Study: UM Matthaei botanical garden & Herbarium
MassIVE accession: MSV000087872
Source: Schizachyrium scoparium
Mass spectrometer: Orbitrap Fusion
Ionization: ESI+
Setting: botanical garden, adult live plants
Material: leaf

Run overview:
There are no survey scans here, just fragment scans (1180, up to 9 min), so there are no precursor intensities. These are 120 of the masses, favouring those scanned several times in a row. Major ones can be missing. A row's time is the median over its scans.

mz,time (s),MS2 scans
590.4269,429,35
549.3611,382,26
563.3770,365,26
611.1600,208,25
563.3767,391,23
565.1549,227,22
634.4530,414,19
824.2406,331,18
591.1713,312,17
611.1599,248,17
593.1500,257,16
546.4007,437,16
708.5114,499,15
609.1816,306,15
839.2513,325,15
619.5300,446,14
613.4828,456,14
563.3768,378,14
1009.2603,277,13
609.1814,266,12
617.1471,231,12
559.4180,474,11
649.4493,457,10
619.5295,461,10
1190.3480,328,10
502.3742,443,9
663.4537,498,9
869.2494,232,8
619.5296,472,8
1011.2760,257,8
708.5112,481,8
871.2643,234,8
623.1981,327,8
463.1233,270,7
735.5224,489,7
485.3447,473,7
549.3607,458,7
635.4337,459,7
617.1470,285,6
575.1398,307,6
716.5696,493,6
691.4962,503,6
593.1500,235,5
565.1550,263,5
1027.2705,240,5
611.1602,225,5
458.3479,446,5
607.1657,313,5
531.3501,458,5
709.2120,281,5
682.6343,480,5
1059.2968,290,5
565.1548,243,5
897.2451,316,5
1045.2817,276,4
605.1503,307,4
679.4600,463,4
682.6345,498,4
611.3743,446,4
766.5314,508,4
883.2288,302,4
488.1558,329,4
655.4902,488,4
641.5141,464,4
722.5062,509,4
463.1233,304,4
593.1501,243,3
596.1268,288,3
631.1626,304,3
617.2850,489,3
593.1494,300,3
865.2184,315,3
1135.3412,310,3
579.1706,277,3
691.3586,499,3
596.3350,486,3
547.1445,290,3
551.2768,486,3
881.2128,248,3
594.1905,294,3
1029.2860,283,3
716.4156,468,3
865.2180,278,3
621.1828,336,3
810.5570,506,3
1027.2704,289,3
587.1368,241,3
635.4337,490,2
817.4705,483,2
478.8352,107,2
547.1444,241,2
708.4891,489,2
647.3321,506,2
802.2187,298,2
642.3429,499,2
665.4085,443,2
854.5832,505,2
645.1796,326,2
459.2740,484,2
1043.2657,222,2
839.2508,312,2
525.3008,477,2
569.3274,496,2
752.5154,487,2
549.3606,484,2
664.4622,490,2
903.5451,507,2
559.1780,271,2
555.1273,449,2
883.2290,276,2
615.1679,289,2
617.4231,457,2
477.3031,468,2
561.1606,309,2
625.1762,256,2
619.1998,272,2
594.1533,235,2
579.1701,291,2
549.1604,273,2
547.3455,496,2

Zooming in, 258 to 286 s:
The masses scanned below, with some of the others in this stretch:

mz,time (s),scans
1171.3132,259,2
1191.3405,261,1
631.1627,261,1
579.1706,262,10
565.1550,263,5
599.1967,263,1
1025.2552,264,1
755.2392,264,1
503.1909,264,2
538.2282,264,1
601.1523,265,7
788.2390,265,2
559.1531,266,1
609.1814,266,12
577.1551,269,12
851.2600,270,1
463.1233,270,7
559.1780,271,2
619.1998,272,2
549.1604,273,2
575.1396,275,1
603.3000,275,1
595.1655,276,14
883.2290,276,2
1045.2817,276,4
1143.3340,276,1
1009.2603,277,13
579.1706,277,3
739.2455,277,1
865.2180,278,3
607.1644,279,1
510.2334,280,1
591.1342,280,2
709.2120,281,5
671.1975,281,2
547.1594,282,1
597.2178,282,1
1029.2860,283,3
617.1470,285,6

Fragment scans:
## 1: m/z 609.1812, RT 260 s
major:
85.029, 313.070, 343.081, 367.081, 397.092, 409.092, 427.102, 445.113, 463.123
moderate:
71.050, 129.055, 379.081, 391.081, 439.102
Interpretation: [M+H]+ of C28H32O15; a weak lead is COc1cc(-c2cc(=O)c3c(O)c(C4OC(CO)C(O)C(O)C4OC4OC(C)C(O)C(O)C4O)c(O)cc3o2)ccc1O or something close to it. Likely class: Flavonoids.
Peak formulas, by exact mass: 463.123 C22H23O11+; 445.113 C22H21O10+; 427.102 C22H19O9+; 397.092 C21H17O8+; 367.081 C20H15O7+; 343.081 C18H15O7+; 313.070 C17H13O6+; 129.055 C6H9O3+; 85.029 C4H5O2+; 71.050 C4H7O+
Ranked candidates for C28H32O15 [M+H]+: COc1cc(-c2cc(=O)c3c(O)c(C4OC(CO)C(O)C(O)C4OC4OC(C)C(O)C(O)C4O)c(O)cc3o2)ccc1O (0.08); COc1ccc(-c2cc(=O)c3c(O)c(C4OC(CO)C(O)C(O)C4OC4OC(C)C(O)C(O)C4O)c(O)cc3o2)cc1O (in silico) (0.05); COc1cc2oc(-c3ccc(O)c(O)c3)cc(=O)c2c(O)c1C1OC(CO)C(O)C(O)C1OC1OC(C)C(O)C(O)C1O (0.03); not listed (0.84)

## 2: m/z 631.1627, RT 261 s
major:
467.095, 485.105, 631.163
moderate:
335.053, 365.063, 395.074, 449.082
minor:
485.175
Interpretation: Comes out with scan 1, and together they fit one molecule, C28H32O15, as [M+H]+ there and [M+Na]+ here. [M+Na]+ of C28H32O15; a weak lead is COc1cc(-c2cc(=O)c3c(O)c(C4OC(CO)C(O)C(O)C4OC4OC(C)C(O)C(O)C4O)c(O)cc3o2)ccc1O or something close to it. Likely class: Flavonoids.
Peak formulas, by exact mass: 631.163 precursor; 485.105 C22H22NaO11+; 467.095 C22H20NaO10+; 449.082 C22H18NaO9+; 395.074 C19H16NaO8+; 365.063 C18H14NaO7+; 335.053 C17H12NaO6+
Ranked candidates for C28H32O15 [M+Na]+: COc1cc(-c2cc(=O)c3c(O)c(C4OC(CO)C(O)C(O)C4OC4OC(C)C(O)C(O)C4O)c(O)cc3o2)ccc1O (0.10); not listed (0.90)

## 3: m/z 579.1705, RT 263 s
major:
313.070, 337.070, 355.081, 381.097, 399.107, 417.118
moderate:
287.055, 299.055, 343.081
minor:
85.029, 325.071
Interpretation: [M+H]+ of C27H30O14; a weak lead is Farobin a, CC1OC(c2c(OC3OC(CO)C(O)C(O)C3O)cc3oc(-c4ccc(O)c(O)c4)cc(=O)c3c2O)CC(O)C1O or something close to it. Likely class: Flavonoids.
Peak formulas, by exact mass: 417.118 C21H21O9+; 399.107 C21H19O8+; 381.097 C21H17O7+; 355.081 C19H15O7+; 343.081 C18H15O7+; 337.070 C19H13O6+; 325.071 C18H13O6+; 313.070 C17H13O6+; 299.055 C16H11O6+; 287.055 C15H11O6+; 85.029 C4H5O2+

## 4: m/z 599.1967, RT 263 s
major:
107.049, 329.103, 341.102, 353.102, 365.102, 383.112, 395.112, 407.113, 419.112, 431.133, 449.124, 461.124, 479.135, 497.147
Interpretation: [M+H]+ of C27H34O15; best candidate, uncertain: Phloretin + C-Hex, C-Hex, O=C(CCc1ccc(O)cc1)c1c(O)c(C2OC(CO)C(O)C(O)C2O)c(O)c(C2OC(CO)C(O)C(O)C2O)c1O. Likely class: Linear 1,3-diarylpropanoids.
Peak formulas, by exact mass: 497.147 C26H25O10+; 479.135 C26H23O9+; 449.124 C25H21O8+; 431.133 C22H23O9+; 419.112 C24H19O7+; 341.102 C19H17O6+; 329.103 C18H17O6+; 107.049 C7H7O+
Ranked candidates for C27H34O15 [M+H]+: Phloretin + C-Hex, C-Hex, O=C(CCc1ccc(O)cc1)c1c(O)c(C2OC(CO)C(O)C(O)C2O)c(O)c(C2OC(CO)C(O)C(O)C2O)c1O (0.52); O=C(CCc1cc(C2OC(CO)C(O)C(O)C2O)c(O)c(C2OC(CO)C(O)C(O)C2O)c1)c1c(O)cc(O)cc1O (0.03); not listed (0.45)

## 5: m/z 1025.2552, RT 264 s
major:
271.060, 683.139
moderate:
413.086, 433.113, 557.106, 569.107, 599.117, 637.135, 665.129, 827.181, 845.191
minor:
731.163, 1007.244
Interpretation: Likely formula C48H48O25 ([M+H]+, ion C48H49O25+). Likely class: Flavonoids.
Peak formulas, by exact mass: 1007.244 C48H47O24+ (loss of H2O); 845.191 C42H37O19+; 827.181 C42H35O18+; 731.163 C37H31O16+; 683.139 C36H27O14+; 665.129 C36H25O13+; 637.135 C35H25O12+; 433.113 C21H21O10+; 413.086 C21H17O9+; 271.060 C15H11O5+

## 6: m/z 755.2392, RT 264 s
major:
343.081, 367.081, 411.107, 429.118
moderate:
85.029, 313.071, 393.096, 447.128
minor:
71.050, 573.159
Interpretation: Likely formula C34H42O19 ([M+H]+, ion C34H43O19+). Likely class: Flavonoids.
Peak formulas, by exact mass: 573.159 C28H29O13+; 447.128 C22H23O10+; 429.118 C22H21O9+; 411.107 C22H19O8+; 393.096 C22H17O7+; 367.081 C20H15O7+; 343.081 C18H15O7+; 313.071 C17H13O6+; 85.029 C4H5O2+; 71.050 C4H7O+

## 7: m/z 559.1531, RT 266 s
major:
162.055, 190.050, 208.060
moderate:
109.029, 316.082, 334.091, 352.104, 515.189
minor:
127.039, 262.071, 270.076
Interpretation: Fragments with one fitting formula: 109.029 C6H5O2+. Ranked ion formulas (unconfirmed): C19H32N2O15P+ 0.33; C24H28N2NaO12+ 0.08. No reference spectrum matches.

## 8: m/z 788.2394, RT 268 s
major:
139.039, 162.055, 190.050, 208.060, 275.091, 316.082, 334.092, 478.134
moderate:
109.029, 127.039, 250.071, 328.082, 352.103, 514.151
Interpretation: Ion formula probably C37H42NO18+.
Peak formulas, by exact mass: 514.151 C29H24NO8+; 478.134 C22H24NO11+; 352.103 C16H18NO8+; 334.092 C16H16NO7+; 328.082 C17H14NO6+; 316.082 C16H14NO6+; 275.091 C15H15O5+; 250.071 C12H12NO5+; 208.060 C10H10NO4+; 190.050 C10H8NO3+; 162.055 C9H8NO2+; 139.039 C7H7O3+; 127.039 C6H7O3+; 109.029 C6H5O2+

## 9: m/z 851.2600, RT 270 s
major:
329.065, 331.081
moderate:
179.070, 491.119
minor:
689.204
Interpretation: Likely formula C39H46O21 ([M+H]+, ion C39H47O21+). Likely class: Flavonoids.
Peak formulas, by exact mass: 491.119 C23H23O12+; 331.081 C17H15O7+; 329.065 C17H13O7+; 179.070 C10H11O3+

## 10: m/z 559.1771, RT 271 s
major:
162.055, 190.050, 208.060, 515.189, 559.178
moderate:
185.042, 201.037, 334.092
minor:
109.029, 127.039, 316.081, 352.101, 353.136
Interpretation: Ion formula C26H32NaO12+; adduct and structure open. A better scan would help confirm this.

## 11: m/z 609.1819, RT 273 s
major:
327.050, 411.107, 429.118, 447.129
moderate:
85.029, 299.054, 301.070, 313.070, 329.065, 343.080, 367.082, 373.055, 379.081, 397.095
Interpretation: Likely formula C28H32O15 ([M+H]+, ion C28H33O15+).
Peak formulas, by exact mass: 447.129 C22H23O10+; 429.118 C22H21O9+; 411.107 C22H19O8+; 373.055 C18H13O9+; 367.082 C20H15O7+; 343.080 C18H15O7+; 329.065 C17H13O7+; 327.050 C17H11O7+; 313.070 C17H13O6+; 301.070 C16H13O6+; 299.054 C16H11O6+; 85.029 C4H5O2+

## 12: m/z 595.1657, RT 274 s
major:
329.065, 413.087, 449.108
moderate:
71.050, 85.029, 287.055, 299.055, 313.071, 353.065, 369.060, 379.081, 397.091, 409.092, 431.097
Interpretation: Ion formula C27H31O15+; adduct and structure open.
Peak formulas, by exact mass: 449.108 C21H21O11+; 431.097 C21H19O10+; 413.087 C21H17O9+; 397.091 C21H17O8+; 369.060 C19H13O8+; 353.065 C19H13O7+; 329.065 C17H13O7+; 313.071 C17H13O6+; 299.055 C16H11O6+; 287.055 C15H11O6+; 85.029 C4H5O2+; 71.050 C4H7O+

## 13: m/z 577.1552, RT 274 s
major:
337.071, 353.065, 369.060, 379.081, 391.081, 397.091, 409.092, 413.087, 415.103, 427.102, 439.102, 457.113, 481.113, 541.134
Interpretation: Likely formula C27H28O14 ([M+H]+, ion C27H29O14+). Likely class: Flavonoids.
Peak formulas, by exact mass: 541.134 C27H25O12+ (loss of 2 H2O); 481.113 C25H21O10+; 457.113 C23H21O10+; 439.102 C23H19O9+; 427.102 C22H19O9+; 415.103 C21H19O9+; 413.087 C21H17O9+; 409.092 C22H17O8+; 397.091 C21H17O8+; 379.081 C21H15O7+; 369.060 C19H13O8+; 353.065 C19H13O7+; 337.071 C19H13O6+

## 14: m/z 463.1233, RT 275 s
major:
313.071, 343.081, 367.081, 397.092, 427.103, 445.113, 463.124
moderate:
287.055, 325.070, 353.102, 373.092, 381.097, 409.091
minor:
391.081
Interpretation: Ion formula C22H23O11+; adduct and structure open. Likely class: Flavonoids.
Peak formulas, by exact mass: 463.124 precursor; 445.113 C22H21O10+ (loss of H2O); 427.103 C22H19O9+ (loss of 2 H2O); 409.091 C22H17O8+ (loss of 3 H2O); 397.092 C21H17O8+; 391.081 C22H15O7+; 381.097 C21H17O7+; 373.092 C19H17O8+ (loss of C3H6O3); 367.081 C20H15O7+; 353.102 C20H17O6+; 343.081 C18H15O7+; 325.070 C18H13O6+; 313.071 C17H13O6+; 287.055 C15H11O6+

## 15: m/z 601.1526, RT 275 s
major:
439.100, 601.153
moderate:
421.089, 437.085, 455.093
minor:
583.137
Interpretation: Comes out with scan 3, and together they fit one molecule, C27H30O14, as [M+H]+ there and [M+Na]+ here. The ion is then C27H30NaO14+.
Peak formulas, by exact mass: 601.153 precursor; 455.093 C21H20NaO10+; 439.100 C21H20NaO9+; 437.085 C21H18NaO9+; 421.089 C21H18NaO8+

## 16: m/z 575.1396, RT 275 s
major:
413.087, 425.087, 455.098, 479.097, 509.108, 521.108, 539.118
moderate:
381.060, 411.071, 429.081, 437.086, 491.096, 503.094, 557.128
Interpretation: Likely formula C27H26O14 ([M+H]+, ion C27H27O14+).
Peak formulas, by exact mass: 557.128 C27H25O13+ (loss of H2O); 539.118 C27H23O12+ (loss of 2 H2O); 521.108 C27H21O11+ (loss of 3 H2O); 509.108 C26H21O11+; 491.096 C26H19O10+; 479.097 C25H19O10+; 455.098 C23H19O10+; 437.086 C23H17O9+; 429.081 C21H17O10+; 425.087 C22H17O9+; 413.087 C21H17O9+; 411.071 C21H15O9+; 381.060 C20H13O8+

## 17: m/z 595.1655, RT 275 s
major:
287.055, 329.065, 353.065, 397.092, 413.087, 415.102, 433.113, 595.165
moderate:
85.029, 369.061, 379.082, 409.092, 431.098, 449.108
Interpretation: Ion formula C27H31O15+; adduct and structure open.
Peak formulas, by exact mass: 595.165 precursor; 449.108 C21H21O11+; 433.113 C21H21O10+; 431.098 C21H19O10+; 415.102 C21H19O9+; 413.087 C21H17O9+; 397.092 C21H17O8+; 369.061 C19H13O8+; 353.065 C19H13O7+; 329.065 C17H13O7+; 287.055 C15H11O6+; 85.029 C4H5O2+

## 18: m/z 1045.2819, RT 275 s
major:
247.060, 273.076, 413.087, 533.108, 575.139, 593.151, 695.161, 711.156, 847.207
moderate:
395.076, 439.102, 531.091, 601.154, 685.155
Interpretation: Likely formula C48H52O26 ([M+H]+, ion C48H53O26+).
Peak formulas, by exact mass: 847.207 C42H39O19+; 711.156 C34H31O17+; 695.161 C34H31O16+; 685.155 C36H29O14+; 601.154 C29H29O14+; 593.151 C27H29O15+; 575.139 C27H27O14+; 439.102 C23H19O9+; 413.087 C21H17O9+; 395.076 C21H15O8+; 273.076 C15H13O5+; 247.060 C13H11O5+
Ranked candidates for C48H52O26 [M+H]+: O=C(C=Cc1ccc(O)cc1)C1=C(O)C2=C(OC(C(O)C(O)C(O)CO)C2C2=C(O)C(=C(O)C=Cc3ccc(O)cc3)C(=O)C(O)(C3OC(CO)C(O)C(O)C3O)C2=O)C(O)(C2OC(CO)C(O)C(O)C2O)C1=O (0.17); O=C1C(=C(O)C=Cc2ccc(O)cc2)C(O)=C(C2C3=C(OC2C(O)C(O)C(O)CO)C(=C(O)C=Cc2ccc(O)cc2)C(=O)C(O)(C2OC(CO)C(O)C(O)C2O)C3=O)C(=O)C1(O)C1OC(CO)C(O)C(O)C1O (0.03); not listed (0.80)

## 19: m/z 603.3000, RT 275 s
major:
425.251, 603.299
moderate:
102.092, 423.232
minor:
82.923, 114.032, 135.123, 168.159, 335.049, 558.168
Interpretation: Likely formula C27H48O13 ([M+Na]+, ion C27H48NaO13+). A better scan would help confirm this.
Peak formulas, by exact mass: 603.299 precursor; 425.251 C21H38NaO7+
Ranked candidates for C27H48O13 [M+Na]+: C=CC(C)(CCC=C(C)CCC(OC1OC(CO)C(O)C(O)C1O)C(C)(C)O)OC1OC(CO)C(O)C(O)C1O (in silico) (0.11); C=CC(C)(CCC=C(C)CCC(O)C(C)(C)OC1OC(CO)C(O)C(O)C1O)OC1OC(CO)C(O)C(O)C1O (in silico) (0.04); not listed (0.85)

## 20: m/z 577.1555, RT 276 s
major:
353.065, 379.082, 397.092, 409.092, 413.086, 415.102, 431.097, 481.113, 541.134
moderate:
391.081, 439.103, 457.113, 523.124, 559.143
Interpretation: Likely formula C27H28O14 ([M+H]+, ion C27H29O14+). Likely class: Flavonoids.
Peak formulas, by exact mass: 559.143 C27H27O13+ (loss of H2O); 541.134 C27H25O12+ (loss of 2 H2O); 523.124 C27H23O11+ (loss of 3 H2O); 481.113 C25H21O10+; 457.113 C23H21O10+; 439.103 C23H19O9+; 431.097 C21H19O10+; 415.102 C21H19O9+; 413.086 C21H17O9+; 409.092 C22H17O8+; 397.092 C21H17O8+; 379.082 C21H15O7+; 353.065 C19H13O7+

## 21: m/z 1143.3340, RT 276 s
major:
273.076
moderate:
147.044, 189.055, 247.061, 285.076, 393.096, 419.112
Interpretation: [2M+Na]+ of C24H32O15; a weak lead is COc1cc(C=CC(=O)OC2C(O)C(CO)OC2(CO)OC2OC(COC(C)=O)C(O)C(O)C2O)ccc1O or something close to it. Likely class: Cinnamic acids and derivatives. Another ion of the same compound would help confirm this.
Peak formulas, by exact mass: 285.076 C16H13O5+; 273.076 C15H13O5+; 247.061 C13H11O5+; 189.055 C11H9O3+; 147.044 C9H7O2+

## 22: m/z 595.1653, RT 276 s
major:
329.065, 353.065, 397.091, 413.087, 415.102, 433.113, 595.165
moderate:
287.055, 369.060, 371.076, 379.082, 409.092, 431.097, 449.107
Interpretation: Ion formula C27H31O15+; adduct and structure open.
Peak formulas, by exact mass: 595.165 precursor; 449.107 C21H21O11+; 433.113 C21H21O10+; 431.097 C21H19O10+; 415.102 C21H19O9+; 413.087 C21H17O9+; 397.091 C21H17O8+; 371.076 C19H15O8+; 369.060 C19H13O8+; 353.065 C19H13O7+; 329.065 C17H13O7+; 287.055 C15H11O6+

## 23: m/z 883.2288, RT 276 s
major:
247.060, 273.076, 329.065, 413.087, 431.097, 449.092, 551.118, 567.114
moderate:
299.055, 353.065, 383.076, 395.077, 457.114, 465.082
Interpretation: Ion formula probably C42H43O21+.
Peak formulas, by exact mass: 567.114 C28H23O13+; 551.118 C28H23O12+; 465.082 C24H17O10+; 457.114 C23H21O10+; 449.092 C17H21O14+; 431.097 C21H19O10+; 413.087 C21H17O9+; 395.077 C21H15O8+; 383.076 C20H15O8+; 353.065 C19H13O7+; 329.065 C17H13O7+; 299.055 C16H11O6+; 273.076 C15H13O5+; 247.060 C13H11O5+

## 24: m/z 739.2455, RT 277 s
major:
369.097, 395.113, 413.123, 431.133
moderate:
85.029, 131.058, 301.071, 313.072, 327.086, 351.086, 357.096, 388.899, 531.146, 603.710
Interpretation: Ion formula probably C34H43O18+.
Peak formulas, by exact mass: 431.133 C22H23O9+; 413.123 C22H21O8+; 395.113 C22H19O7+; 369.097 C20H17O7+; 357.096 C19H17O7+; 351.086 C20H15O6+; 327.086 C18H15O6+; 313.072 C17H13O6+; 301.071 C16H13O6+; 85.029 C4H5O2+

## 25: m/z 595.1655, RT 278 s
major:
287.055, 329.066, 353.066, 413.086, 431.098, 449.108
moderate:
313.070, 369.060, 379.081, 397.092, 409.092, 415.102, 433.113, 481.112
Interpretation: Ion formula C27H31O15+; adduct and structure open.
Peak formulas, by exact mass: 481.112 C25H21O10+; 449.108 C21H21O11+; 433.113 C21H21O10+; 431.098 C21H19O10+; 415.102 C21H19O9+; 413.086 C21H17O9+; 397.092 C21H17O8+; 369.060 C19H13O8+; 353.066 C19H13O7+; 329.066 C17H13O7+; 313.070 C17H13O6+; 287.055 C15H11O6+

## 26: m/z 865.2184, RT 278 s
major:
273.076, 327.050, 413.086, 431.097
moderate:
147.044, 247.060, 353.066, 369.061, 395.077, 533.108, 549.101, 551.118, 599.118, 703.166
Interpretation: Likely formula C42H40O20 ([M+H]+, ion C42H41O20+).
Peak formulas, by exact mass: 703.166 C36H31O15+; 599.118 C32H23O12+; 551.118 C28H23O12+; 549.101 C28H21O12+; 533.108 C28H21O11+; 431.097 C21H19O10+; 413.086 C21H17O9+; 395.077 C21H15O8+; 369.061 C19H13O8+; 353.066 C19H13O7+; 327.050 C17H11O7+; 273.076 C15H13O5+; 247.060 C13H11O5+; 147.044 C9H7O2+

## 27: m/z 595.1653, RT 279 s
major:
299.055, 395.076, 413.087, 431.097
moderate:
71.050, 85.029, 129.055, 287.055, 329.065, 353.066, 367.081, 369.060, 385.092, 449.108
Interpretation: Ion formula C27H31O15+; adduct and structure open. Likely class: Flavonoids.
Peak formulas, by exact mass: 449.108 C21H21O11+; 431.097 C21H19O10+; 413.087 C21H17O9+; 385.092 C20H17O8+; 369.060 C19H13O8+; 367.081 C20H15O7+; 353.066 C19H13O7+; 329.065 C17H13O7+; 299.055 C16H11O6+; 287.055 C15H11O6+; 129.055 C6H9O3+; 85.029 C4H5O2+; 71.050 C4H7O+

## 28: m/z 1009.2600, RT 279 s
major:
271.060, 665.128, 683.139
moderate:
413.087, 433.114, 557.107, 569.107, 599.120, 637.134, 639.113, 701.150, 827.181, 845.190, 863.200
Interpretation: Elutes with scan 18, and together they fit one molecule, C48H52O26, as [M+H]+ there and [M+H-2H2O]+ here. So this ion is probably C48H49O24+.
Peak formulas, by exact mass: 863.200 C42H39O20+; 845.190 C42H37O19+; 827.181 C42H35O18+; 701.150 C36H29O15+; 683.139 C36H27O14+; 665.128 C36H25O13+; 639.113 C34H23O13+; 637.134 C35H25O12+; 599.120 C32H23O12+; 557.107 C30H21O11+; 433.114 C21H21O10+; 413.087 C21H17O9+; 271.060 C15H11O5+

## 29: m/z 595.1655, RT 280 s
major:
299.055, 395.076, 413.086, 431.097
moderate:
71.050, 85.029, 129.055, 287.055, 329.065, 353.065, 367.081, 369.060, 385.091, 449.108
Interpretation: Ion formula C27H31O15+; adduct and structure open. Likely class: Flavonoids.
Peak formulas, by exact mass: 449.108 C21H21O11+; 431.097 C21H19O10+; 413.086 C21H17O9+; 385.091 C20H17O8+; 369.060 C19H13O8+; 367.081 C20H15O7+; 353.065 C19H13O7+; 329.065 C17H13O7+; 299.055 C16H11O6+; 287.055 C15H11O6+; 129.055 C6H9O3+; 85.029 C4H5O2+; 71.050 C4H7O+

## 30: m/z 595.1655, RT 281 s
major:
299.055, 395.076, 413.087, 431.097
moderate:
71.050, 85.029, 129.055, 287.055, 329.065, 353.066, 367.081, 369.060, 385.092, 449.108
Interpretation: Ion formula C27H31O15+; adduct and structure open. Likely class: Flavonoids.
Peak formulas, by exact mass: 449.108 C21H21O11+; 431.097 C21H19O10+; 413.087 C21H17O9+; 385.092 C20H17O8+; 369.060 C19H13O8+; 367.081 C20H15O7+; 353.066 C19H13O7+; 329.065 C17H13O7+; 299.055 C16H11O6+; 287.055 C15H11O6+; 129.055 C6H9O3+; 85.029 C4H5O2+; 71.050 C4H7O+

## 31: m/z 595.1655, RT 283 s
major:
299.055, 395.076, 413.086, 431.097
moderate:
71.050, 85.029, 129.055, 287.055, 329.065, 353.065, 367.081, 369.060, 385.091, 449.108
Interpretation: Ion formula C27H31O15+; adduct and structure open. Likely class: Flavonoids.
Peak formulas, by exact mass: 449.108 C21H21O11+; 431.097 C21H19O10+; 413.086 C21H17O9+; 385.091 C20H17O8+; 369.060 C19H13O8+; 367.081 C20H15O7+; 353.065 C19H13O7+; 329.065 C17H13O7+; 299.055 C16H11O6+; 287.055 C15H11O6+; 129.055 C6H9O3+; 85.029 C4H5O2+; 71.050 C4H7O+

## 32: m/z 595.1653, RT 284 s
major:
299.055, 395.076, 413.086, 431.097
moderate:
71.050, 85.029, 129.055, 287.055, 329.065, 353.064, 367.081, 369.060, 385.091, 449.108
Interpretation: Ion formula C27H31O15+; adduct and structure open. Likely class: Flavonoids.
Peak formulas, by exact mass: 449.108 C21H21O11+; 431.097 C21H19O10+; 413.086 C21H17O9+; 385.091 C20H17O8+; 369.060 C19H13O8+; 367.081 C20H15O7+; 329.065 C17H13O7+; 299.055 C16H11O6+; 287.055 C15H11O6+; 129.055 C6H9O3+; 85.029 C4H5O2+; 71.050 C4H7O+

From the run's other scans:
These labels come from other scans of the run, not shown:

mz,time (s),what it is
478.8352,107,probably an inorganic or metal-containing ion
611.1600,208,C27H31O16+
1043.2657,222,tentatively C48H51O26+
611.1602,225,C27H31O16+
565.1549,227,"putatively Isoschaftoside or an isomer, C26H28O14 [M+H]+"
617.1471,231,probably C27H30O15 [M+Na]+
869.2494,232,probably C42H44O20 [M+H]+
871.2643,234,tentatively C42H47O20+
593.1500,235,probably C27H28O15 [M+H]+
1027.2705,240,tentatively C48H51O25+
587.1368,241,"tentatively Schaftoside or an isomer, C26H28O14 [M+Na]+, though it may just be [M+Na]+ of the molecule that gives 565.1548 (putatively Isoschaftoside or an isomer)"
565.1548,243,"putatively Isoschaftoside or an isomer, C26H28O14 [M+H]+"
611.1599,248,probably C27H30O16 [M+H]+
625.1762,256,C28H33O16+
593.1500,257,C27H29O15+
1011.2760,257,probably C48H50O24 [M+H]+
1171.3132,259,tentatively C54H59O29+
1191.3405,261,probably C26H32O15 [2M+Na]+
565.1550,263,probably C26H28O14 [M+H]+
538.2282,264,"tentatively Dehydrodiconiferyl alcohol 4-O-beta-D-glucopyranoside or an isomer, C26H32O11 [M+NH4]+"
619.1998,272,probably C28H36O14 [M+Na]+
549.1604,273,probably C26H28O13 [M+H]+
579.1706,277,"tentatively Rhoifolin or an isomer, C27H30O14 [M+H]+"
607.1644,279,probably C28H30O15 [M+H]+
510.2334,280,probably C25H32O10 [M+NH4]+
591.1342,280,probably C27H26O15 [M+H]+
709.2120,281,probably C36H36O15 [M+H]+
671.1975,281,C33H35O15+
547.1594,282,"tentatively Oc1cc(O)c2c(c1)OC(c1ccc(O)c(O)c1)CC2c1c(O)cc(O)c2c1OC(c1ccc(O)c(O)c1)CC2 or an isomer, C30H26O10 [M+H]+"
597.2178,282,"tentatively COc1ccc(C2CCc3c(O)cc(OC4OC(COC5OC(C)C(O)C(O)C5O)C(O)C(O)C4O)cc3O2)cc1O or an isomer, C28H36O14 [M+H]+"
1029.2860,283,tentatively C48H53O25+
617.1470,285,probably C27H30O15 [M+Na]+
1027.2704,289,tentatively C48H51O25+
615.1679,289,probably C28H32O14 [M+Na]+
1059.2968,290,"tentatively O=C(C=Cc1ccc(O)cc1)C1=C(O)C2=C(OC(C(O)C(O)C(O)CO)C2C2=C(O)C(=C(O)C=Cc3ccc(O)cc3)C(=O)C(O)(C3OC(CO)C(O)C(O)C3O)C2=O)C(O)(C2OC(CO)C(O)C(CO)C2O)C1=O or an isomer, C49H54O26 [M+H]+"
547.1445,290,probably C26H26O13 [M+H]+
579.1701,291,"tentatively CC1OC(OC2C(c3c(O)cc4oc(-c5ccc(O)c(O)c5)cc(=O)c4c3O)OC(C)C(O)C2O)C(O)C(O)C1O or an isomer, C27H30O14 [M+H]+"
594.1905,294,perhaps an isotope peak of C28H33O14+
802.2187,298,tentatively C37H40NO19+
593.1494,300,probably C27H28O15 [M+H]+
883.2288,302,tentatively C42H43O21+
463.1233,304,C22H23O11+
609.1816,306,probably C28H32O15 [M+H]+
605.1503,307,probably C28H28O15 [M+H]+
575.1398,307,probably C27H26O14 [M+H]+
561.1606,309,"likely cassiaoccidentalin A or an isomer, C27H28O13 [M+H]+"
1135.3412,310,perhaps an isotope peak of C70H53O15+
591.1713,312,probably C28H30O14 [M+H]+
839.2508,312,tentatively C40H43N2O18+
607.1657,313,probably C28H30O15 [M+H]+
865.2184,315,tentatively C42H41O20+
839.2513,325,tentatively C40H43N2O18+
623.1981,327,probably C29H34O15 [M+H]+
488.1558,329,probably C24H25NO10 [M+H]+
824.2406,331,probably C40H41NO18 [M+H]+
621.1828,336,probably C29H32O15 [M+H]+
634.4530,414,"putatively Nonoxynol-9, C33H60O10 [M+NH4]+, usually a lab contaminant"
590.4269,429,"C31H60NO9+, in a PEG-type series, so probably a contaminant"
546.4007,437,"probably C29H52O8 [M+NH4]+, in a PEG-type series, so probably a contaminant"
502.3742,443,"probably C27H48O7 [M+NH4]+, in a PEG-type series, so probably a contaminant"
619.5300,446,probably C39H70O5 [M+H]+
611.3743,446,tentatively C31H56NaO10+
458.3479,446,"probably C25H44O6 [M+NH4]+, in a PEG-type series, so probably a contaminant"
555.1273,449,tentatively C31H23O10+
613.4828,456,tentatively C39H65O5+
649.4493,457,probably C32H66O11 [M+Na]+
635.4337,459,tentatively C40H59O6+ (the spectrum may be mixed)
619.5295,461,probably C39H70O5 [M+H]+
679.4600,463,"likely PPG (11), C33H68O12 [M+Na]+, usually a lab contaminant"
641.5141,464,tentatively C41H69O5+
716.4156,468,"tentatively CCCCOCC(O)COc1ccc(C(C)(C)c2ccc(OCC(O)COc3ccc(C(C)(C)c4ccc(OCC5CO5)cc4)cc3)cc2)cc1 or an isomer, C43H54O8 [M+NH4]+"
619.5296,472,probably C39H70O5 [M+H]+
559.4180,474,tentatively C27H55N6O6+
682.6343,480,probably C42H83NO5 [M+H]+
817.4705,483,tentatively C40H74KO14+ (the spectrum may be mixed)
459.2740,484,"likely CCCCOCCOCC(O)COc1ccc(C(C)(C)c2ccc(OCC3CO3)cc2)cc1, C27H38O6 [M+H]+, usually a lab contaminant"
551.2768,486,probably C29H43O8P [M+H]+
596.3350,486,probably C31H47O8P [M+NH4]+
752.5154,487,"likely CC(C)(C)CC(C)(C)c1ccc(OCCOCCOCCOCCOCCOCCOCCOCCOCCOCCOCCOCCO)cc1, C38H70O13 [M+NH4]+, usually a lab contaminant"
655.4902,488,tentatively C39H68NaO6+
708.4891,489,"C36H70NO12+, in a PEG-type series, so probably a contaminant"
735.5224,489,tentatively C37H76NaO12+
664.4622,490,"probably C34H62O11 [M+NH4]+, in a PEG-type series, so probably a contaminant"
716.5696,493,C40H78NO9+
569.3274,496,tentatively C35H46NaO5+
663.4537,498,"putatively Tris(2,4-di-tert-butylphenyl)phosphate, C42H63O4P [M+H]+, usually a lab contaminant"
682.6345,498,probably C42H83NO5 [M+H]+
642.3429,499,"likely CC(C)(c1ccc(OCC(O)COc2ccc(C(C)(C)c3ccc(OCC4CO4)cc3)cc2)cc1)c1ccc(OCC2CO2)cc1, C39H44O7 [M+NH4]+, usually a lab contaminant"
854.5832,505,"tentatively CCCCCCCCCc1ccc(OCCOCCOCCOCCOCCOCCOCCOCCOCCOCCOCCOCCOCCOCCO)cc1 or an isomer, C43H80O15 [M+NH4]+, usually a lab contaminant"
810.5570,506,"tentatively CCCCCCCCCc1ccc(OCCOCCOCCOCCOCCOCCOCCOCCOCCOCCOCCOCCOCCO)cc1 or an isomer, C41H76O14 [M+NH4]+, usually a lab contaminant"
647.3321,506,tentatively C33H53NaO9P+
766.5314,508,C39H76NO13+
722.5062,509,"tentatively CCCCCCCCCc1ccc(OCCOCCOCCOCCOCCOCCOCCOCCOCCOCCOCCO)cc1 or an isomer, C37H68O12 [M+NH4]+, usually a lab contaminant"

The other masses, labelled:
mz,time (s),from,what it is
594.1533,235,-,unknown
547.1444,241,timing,probably [M+H-H2O]+ of the molecule that gives 565.1548 (putatively Isoschaftoside or an isomer)
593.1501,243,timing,probably [M+H-H2O]+ of the molecule that gives 611.1599 (C27H30O16)
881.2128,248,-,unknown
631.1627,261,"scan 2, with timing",probably [M+Na]+ of the molecule that gives 609.1814 (C28H32O15)
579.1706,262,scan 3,"tentatively Farobin a or an isomer, C27H30O14 [M+H]+"
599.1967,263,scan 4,"tentatively Phloretin + C-Hex, C-Hex, C27H34O15 [M+H]+"
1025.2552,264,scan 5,probably C48H48O25 [M+H]+
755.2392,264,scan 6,probably C34H42O19 [M+H]+
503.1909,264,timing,probably [M+H-H2O]+ of the molecule that gives 538.2282 (C26H32O11)
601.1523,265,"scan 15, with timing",probably [M+Na]+ of the molecule that gives 579.1706 (tentatively Farobin a or an isomer)
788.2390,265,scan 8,tentatively C37H42NO18+
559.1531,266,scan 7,unknown
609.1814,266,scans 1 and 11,"tentatively COc1cc(-c2cc(=O)c3c(O)c(C4OC(CO)C(O)C(O)C4OC4OC(C)C(O)C(O)C4O)c(O)cc3o2)ccc1O or an isomer, C28H32O15 [M+H]+"
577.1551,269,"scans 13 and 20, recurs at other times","probably C27H28O14 [M+H]+ (perhaps background, or a peak's tail)"
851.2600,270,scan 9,probably C39H46O21 [M+H]+
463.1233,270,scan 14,C22H23O11+
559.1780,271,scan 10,probably C26H32NaO12+
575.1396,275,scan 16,probably C27H26O14 [M+H]+
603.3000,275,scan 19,probably C27H48O13 [M+Na]+
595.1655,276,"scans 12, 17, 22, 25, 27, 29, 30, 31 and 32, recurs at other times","C27H31O15+ (perhaps background, or a peak's tail)"
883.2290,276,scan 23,tentatively C42H43O21+
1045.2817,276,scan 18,probably C48H52O26 [M+H]+
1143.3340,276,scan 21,"tentatively COc1cc(C=CC(=O)OC2C(O)C(CO)OC2(CO)OC2OC(COC(C)=O)C(O)C(O)C2O)ccc1O or an isomer, C24H32O15 [2M+Na]+"
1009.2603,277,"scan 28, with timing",probably [M+H-2H2O]+ of the molecule that gives 1045.2817 (C48H52O26)
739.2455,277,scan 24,tentatively C34H43O18+
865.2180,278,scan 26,probably C42H40O20 [M+H]+
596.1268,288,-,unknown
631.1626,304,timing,probably [M+Na]+ of the molecule that gives 609.1816 (C28H32O15)
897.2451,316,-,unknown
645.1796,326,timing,probably [M+Na]+ of the molecule that gives 623.1981 (C29H34O15)
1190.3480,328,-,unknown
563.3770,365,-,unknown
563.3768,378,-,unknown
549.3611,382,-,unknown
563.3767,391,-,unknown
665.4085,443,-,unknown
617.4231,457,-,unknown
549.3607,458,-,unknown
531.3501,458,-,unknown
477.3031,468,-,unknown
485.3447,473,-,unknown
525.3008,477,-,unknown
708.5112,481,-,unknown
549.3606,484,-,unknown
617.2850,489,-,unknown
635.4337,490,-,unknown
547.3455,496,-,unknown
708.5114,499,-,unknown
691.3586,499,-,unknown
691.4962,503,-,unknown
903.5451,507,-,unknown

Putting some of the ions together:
- At 243 s, 2 masses probably come from one molecule, putatively Isoschaftoside or an isomer (C26H28O14): 565.1548 [M+H]+ and 547.1444 [M+H-H2O]+.
- At 248 s, 2 masses probably come from one molecule, C27H30O16: 611.1599 [M+H]+ and 593.1501 [M+H-H2O]+.
- At 262 s, 2 masses probably come from one molecule, tentatively Farobin a or an isomer (C27H30O14): 579.1706 [M+H]+ and 601.1523 [M+Na]+.
- At 264 s, 2 masses probably come from one molecule, tentatively Dehydrodiconiferyl alcohol 4-O-beta-D-glucopyranoside or an isomer (C26H32O11): 538.2282 [M+NH4]+ and 503.1909 [M+H-H2O]+.
- At 266 s, 2 masses probably come from one molecule, tentatively COc1cc(-c2cc(=O)c3c(O)c(C4OC(CO)C(O)C(O)C4OC4OC(C)C(O)C(O)C4O)c(O)cc3o2)ccc1O or an isomer (C28H32O15): 609.1814 [M+H]+ and 631.1627 [M+Na]+.
- At 276 s, 2 masses probably come from one molecule, C48H52O26: 1045.2817 [M+H]+ and 1009.2603 [M+H-2H2O]+.
- At 306 s, 2 masses probably come from one molecule, C28H32O15: 609.1816 [M+H]+ and 631.1626 [M+Na]+.
- At 327 s, 2 masses probably come from one molecule, C29H34O15: 623.1981 [M+H]+ and 645.1796 [M+Na]+.